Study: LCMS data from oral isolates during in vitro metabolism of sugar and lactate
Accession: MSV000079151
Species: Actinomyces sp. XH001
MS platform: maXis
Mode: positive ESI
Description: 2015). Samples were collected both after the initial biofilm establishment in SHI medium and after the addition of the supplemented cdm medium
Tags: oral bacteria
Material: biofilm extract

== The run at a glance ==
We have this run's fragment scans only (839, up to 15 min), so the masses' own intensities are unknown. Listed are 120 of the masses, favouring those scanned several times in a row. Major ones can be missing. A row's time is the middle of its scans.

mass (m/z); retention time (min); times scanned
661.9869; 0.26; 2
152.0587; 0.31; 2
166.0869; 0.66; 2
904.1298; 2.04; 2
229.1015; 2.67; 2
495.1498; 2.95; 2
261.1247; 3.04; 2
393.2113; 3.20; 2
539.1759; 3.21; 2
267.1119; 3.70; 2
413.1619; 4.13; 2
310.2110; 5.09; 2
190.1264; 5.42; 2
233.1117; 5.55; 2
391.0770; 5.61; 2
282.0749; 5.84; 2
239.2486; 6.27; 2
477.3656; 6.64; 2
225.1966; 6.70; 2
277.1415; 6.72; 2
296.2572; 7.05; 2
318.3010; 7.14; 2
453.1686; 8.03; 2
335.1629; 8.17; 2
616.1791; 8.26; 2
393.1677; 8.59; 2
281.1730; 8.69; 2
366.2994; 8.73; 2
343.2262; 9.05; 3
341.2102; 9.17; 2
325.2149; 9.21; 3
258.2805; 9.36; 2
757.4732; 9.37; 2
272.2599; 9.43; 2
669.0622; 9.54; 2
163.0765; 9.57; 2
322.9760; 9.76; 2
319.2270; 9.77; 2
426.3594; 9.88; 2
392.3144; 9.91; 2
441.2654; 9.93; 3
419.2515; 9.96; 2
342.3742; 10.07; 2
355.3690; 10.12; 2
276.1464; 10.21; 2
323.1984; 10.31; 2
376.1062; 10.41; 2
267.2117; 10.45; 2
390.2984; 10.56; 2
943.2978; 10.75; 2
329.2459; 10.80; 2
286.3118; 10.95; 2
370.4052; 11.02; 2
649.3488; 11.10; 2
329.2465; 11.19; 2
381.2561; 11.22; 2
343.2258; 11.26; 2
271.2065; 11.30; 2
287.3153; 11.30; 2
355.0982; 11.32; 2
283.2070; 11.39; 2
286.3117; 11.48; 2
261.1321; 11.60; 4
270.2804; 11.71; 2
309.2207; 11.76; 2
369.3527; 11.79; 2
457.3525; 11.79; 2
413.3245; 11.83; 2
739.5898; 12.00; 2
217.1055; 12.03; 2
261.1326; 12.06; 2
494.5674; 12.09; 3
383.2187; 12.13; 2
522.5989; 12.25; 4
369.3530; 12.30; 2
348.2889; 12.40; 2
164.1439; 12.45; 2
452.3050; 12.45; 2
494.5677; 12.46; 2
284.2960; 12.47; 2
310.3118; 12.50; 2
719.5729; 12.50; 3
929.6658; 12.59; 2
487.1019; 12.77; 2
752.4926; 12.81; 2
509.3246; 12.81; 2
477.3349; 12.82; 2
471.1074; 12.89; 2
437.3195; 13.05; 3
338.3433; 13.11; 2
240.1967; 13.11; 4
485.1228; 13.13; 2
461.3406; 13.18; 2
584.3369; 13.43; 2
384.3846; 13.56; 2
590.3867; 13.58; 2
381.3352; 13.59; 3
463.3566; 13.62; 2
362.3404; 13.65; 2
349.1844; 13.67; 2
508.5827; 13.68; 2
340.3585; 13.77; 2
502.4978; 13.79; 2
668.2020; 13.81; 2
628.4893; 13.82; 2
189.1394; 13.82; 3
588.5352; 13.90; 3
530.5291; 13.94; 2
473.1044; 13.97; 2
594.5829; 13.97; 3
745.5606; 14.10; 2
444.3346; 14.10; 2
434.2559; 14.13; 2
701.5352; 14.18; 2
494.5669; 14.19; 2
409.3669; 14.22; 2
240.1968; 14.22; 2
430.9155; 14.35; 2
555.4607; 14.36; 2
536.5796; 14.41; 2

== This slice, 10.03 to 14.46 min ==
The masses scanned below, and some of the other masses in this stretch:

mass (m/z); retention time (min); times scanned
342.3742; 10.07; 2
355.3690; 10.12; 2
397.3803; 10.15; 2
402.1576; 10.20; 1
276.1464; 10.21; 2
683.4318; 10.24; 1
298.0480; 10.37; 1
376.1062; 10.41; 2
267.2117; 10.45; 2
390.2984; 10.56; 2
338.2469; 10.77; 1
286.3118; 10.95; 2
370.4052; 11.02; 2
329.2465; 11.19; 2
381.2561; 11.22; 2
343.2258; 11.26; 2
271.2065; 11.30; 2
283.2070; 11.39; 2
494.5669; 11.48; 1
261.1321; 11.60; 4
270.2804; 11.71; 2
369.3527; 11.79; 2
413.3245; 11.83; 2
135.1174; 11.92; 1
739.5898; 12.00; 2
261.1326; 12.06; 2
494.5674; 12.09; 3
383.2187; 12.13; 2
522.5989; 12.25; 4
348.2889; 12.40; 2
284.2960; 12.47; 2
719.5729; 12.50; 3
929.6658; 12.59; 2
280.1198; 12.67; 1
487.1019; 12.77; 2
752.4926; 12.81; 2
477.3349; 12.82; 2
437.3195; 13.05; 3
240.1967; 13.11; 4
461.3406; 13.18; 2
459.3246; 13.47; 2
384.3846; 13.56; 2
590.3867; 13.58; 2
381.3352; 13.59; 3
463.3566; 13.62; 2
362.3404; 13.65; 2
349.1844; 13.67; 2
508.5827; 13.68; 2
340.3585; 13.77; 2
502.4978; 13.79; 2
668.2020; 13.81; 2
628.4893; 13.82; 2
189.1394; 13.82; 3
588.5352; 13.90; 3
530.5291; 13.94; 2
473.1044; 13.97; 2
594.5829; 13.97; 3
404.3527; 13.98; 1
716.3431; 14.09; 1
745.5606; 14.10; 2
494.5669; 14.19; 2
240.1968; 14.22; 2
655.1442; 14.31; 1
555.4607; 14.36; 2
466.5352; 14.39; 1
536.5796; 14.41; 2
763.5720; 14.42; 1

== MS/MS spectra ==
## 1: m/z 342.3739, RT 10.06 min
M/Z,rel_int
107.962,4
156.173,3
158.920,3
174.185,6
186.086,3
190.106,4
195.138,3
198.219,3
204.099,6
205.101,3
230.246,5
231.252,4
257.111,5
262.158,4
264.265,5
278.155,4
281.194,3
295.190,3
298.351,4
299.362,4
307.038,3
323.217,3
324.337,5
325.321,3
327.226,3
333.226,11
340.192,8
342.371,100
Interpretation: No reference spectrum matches. Formula: undetermined. Fragments with one fitting formula: 174.185 C10H24NO+, 156.173 C10H22N+.

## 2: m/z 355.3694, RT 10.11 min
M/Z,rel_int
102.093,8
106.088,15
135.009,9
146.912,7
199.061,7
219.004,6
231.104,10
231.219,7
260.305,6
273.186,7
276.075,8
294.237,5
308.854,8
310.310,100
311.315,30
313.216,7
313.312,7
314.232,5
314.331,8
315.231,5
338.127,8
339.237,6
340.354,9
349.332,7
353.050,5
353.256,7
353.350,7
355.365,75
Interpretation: Best ion formula, uncertain: C22H47N2O+.
Fragment ions:
310.310 = C20H40NO+ (C2H7N lost)
355.365 = C22H47N2O+ precursor
Candidates for C22H46N2O [M+H]+, with the chance of each:
N-[2-(dimethylamino)ethyl]octadecanamide, CCCCCCCCCCCCCCCCCC(=O)NCCN(C)C (0.38)
not listed (0.62)

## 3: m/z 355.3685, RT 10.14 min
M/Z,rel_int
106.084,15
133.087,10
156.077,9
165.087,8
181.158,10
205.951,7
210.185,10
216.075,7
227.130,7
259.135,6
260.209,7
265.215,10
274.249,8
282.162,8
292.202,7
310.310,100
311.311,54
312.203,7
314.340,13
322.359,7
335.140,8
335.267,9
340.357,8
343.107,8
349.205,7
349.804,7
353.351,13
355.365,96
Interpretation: Best ion formula, uncertain: C22H47N2O+. This scan alone may not settle the call.
Fragment ions:
181.158 = C12H21O+
310.310 = C20H40NO+ (C2H7N lost)
314.340 = C20H44NO+ (C2H3N lost)
355.365 = C22H47N2O+ precursor
Candidates for C22H46N2O [M+H]+, with the chance of each:
N-[2-(dimethylamino)ethyl]octadecanamide, CCCCCCCCCCCCCCCCCC(=O)NCCN(C)C (0.14)
not listed (0.86)

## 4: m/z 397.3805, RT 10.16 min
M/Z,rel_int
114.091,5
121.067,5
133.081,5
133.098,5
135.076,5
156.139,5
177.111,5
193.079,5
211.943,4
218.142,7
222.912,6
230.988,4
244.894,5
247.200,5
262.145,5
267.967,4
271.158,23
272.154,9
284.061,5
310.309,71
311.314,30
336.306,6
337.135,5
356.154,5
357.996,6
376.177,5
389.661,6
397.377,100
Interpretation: C24H49N2O2+; most likely C24H48N2O2 as [M+H]+. No structure assigned. This scan alone may not settle the call.
Fragment ions:
114.091 = C6H12NO+
133.098 = C5H13N2O2+
156.139 = C9H18NO+
310.309 = C20H40NO+ (C4H9NO lost)
397.377 = C24H49N2O2+ precursor

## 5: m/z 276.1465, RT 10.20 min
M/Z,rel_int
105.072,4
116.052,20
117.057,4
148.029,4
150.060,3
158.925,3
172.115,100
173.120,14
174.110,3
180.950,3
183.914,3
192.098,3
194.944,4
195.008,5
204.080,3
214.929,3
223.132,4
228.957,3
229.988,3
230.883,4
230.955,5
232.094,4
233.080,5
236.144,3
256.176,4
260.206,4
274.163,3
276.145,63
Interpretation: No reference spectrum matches. Formula candidates: C13H26NOS2+, score 0.14.

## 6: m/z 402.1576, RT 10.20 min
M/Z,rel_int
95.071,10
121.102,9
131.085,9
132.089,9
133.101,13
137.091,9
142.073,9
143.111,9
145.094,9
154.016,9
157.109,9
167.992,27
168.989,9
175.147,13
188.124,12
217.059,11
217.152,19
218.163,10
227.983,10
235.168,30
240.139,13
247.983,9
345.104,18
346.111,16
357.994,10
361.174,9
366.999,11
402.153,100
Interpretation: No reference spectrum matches. Formula: undetermined. Fragments with one fitting formula: 121.102 C9H13+.

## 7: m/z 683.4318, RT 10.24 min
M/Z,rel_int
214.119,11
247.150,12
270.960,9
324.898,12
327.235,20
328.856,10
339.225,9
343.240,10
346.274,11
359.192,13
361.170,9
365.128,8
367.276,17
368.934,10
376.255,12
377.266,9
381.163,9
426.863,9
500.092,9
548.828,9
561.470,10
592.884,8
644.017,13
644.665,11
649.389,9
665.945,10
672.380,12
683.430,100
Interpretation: Best ion formula, uncertain: C35H64NaO11+. Another ion of the same compound would help confirm this.

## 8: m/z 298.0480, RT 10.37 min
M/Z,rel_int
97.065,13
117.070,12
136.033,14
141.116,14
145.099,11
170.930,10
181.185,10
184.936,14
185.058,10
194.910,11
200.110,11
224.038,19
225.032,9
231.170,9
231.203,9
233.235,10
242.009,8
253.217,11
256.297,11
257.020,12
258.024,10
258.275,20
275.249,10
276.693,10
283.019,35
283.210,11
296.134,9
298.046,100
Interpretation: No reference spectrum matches. Formula: undetermined.

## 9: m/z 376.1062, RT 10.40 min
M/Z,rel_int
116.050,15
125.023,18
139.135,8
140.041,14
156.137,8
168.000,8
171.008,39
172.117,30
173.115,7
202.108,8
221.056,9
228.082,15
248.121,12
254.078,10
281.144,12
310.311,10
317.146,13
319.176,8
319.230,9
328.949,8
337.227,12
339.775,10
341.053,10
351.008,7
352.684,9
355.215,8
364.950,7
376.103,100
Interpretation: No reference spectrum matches. Formula candidates: C19H22NO3S2+, score 0.15.

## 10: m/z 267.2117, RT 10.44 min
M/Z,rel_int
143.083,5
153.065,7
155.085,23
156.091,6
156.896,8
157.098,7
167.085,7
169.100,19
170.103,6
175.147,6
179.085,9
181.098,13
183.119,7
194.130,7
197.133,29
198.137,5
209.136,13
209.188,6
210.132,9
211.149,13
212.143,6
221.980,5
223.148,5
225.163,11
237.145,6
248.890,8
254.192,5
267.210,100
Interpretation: Best ion formula, uncertain: C20H27+.

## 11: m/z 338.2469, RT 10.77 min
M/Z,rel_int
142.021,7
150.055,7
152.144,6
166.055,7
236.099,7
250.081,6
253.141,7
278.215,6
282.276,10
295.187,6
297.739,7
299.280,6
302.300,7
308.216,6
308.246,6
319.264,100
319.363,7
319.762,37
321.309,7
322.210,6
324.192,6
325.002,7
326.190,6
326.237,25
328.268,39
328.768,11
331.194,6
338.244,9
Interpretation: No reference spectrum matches. Formula: undetermined. Fragments with one fitting formula: 152.144 C10H18N+.

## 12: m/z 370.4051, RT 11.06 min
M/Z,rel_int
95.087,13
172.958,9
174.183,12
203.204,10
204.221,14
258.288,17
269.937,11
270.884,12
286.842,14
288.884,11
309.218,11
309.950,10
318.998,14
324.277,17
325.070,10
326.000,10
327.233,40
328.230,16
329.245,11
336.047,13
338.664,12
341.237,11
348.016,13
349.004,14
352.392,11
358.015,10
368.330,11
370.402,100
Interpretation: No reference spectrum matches. Formula: undetermined. Mass differences fit H2O to 352.392. Fragments with one fitting formula: 174.183 C10H24NO+, 95.087 C7H11+.

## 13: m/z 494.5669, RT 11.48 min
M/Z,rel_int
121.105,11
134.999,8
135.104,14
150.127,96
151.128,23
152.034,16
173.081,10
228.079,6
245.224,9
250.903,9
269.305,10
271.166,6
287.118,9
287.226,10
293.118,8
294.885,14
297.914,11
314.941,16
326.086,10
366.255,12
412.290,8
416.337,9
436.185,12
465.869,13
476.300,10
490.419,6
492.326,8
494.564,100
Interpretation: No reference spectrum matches. Formula candidates: C34H72N+, score 0.10.

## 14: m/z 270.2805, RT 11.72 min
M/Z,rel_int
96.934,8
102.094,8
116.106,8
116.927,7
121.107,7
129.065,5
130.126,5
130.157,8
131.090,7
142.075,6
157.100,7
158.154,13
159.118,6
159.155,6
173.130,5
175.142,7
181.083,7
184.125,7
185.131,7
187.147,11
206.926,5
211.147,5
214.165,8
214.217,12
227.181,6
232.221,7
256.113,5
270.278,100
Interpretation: Best ion formula, uncertain: C17H36NO+.

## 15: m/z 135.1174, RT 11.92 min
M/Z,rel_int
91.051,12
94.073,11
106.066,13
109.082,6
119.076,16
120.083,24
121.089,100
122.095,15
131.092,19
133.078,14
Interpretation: Best ion formula, uncertain: C10H15+. This scan alone may not settle the call. Much of the strong signal is not assigned to this ion.

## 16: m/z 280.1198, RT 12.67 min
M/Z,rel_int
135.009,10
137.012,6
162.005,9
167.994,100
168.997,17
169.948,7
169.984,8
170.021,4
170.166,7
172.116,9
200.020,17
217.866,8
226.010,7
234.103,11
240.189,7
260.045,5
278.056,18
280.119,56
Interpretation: Best ion formula, uncertain: C15H22NS2+. This scan alone may not settle the call.
Fragment ions:
167.994 = C7H6NS2+
172.116 = C9H18NS+
280.119 = C15H22NS2+ precursor

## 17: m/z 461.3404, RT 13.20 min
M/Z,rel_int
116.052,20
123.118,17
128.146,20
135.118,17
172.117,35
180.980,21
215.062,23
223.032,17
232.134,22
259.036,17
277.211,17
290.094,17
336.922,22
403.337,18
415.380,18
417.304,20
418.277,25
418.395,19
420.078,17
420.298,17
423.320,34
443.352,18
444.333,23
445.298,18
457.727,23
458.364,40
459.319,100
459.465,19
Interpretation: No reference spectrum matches. Formula: undetermined. Fragments with one fitting formula: 135.118 C10H15+, 123.118 C9H15+.

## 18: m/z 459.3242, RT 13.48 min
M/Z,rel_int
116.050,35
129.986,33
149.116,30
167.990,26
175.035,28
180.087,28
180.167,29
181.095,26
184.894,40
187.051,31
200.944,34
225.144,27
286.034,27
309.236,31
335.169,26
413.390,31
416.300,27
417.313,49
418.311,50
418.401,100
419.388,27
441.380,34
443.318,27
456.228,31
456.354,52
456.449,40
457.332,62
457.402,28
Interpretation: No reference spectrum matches. Formula: undetermined. Mass differences fit C2H2O to 417.313. Fragments with one fitting formula: 149.116 C7H17O3+.

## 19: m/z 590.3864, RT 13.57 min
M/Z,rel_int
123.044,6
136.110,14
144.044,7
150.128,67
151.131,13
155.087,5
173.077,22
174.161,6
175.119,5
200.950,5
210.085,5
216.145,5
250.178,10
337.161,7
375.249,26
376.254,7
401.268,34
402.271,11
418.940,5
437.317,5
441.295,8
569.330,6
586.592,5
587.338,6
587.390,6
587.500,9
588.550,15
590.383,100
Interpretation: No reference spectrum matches. Formula: undetermined. Fragments with one fitting formula: 174.161 C8H20N3O+, 150.128 C10H16N+.

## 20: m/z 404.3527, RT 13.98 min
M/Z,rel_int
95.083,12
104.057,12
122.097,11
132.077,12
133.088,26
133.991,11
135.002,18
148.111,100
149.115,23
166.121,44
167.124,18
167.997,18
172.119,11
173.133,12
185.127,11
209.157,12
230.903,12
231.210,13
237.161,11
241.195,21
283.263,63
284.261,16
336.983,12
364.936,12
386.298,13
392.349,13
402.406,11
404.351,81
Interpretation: Best ion formula, uncertain: C26H46NO2+.

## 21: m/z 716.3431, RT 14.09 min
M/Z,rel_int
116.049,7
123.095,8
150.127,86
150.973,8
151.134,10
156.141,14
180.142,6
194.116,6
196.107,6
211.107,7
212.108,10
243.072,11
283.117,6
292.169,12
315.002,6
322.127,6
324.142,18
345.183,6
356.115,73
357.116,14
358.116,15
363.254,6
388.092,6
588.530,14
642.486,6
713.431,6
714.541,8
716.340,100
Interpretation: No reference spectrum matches. Formula candidates: C41H50NO10+, score 0.15.

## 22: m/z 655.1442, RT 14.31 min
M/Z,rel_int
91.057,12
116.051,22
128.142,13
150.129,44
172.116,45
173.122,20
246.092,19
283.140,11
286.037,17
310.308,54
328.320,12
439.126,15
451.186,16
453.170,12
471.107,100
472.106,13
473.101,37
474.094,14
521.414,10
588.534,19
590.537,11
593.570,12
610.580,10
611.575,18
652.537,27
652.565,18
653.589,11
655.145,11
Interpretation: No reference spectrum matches. Formula: undetermined. Fragments with one fitting formula: 150.129 C10H16N+, 128.142 C8H18N+.

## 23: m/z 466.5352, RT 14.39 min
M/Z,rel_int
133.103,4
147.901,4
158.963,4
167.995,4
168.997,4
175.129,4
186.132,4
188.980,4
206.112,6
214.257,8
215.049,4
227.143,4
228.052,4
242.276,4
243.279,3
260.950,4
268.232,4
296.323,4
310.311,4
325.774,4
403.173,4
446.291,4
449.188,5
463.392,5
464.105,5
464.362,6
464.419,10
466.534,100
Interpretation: Best ion formula, uncertain: C32H68N+. This scan alone may not settle the call.

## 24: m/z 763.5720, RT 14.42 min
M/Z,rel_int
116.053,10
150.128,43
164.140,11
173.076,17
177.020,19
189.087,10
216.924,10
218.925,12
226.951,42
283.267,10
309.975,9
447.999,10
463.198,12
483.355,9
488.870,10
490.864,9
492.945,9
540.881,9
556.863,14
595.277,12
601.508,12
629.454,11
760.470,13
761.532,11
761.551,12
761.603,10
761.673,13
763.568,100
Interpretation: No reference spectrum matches. Formula: undetermined. Fragments with one fitting formula: 150.128 C10H16N+.

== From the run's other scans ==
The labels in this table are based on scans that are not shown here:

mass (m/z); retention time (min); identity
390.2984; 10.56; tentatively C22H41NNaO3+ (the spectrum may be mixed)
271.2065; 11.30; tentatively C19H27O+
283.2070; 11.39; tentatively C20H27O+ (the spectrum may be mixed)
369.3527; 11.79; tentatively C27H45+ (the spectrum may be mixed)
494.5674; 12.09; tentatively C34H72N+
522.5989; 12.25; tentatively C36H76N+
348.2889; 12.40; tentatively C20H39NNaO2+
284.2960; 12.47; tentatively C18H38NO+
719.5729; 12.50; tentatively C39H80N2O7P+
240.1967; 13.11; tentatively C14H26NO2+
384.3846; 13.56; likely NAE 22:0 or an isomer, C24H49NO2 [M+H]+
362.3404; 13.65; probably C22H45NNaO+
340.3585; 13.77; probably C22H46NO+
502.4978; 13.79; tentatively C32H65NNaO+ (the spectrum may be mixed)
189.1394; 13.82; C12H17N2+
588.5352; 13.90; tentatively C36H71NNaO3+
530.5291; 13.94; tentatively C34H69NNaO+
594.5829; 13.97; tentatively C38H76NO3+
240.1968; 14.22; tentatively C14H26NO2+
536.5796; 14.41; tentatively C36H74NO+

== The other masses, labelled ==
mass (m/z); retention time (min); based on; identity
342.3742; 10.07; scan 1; unknown
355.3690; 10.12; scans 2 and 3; tentatively C22H47N2O+
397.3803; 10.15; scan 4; probably C24H48N2O2 [M+H]+
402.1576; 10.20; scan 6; unknown
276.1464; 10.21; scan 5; unknown
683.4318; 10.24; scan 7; tentatively C35H64NaO11+
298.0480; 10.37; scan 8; unknown
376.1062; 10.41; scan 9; unknown
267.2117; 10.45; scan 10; tentatively C20H27+
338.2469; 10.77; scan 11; unknown
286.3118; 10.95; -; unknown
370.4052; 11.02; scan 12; unknown
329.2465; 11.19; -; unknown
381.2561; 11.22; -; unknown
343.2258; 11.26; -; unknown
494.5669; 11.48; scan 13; unknown
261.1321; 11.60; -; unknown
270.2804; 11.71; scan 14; tentatively C17H36NO+
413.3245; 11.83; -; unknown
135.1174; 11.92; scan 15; tentatively C10H15+ (the spectrum may be mixed)
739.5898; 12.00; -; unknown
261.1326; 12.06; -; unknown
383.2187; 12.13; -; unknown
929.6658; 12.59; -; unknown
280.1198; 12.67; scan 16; tentatively C15H22NS2+
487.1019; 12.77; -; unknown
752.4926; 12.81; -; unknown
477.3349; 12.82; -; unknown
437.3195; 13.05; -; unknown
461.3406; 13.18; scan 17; unknown
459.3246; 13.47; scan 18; unknown
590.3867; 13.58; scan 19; unknown
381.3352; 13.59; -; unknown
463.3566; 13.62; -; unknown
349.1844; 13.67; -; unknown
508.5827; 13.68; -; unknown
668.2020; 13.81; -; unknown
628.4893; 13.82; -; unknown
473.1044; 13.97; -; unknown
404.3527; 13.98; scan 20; tentatively C26H46NO2+
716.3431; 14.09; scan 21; unknown
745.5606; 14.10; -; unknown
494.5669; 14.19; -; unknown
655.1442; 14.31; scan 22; unknown
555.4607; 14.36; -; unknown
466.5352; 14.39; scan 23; tentatively C32H68N+
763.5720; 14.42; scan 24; unknown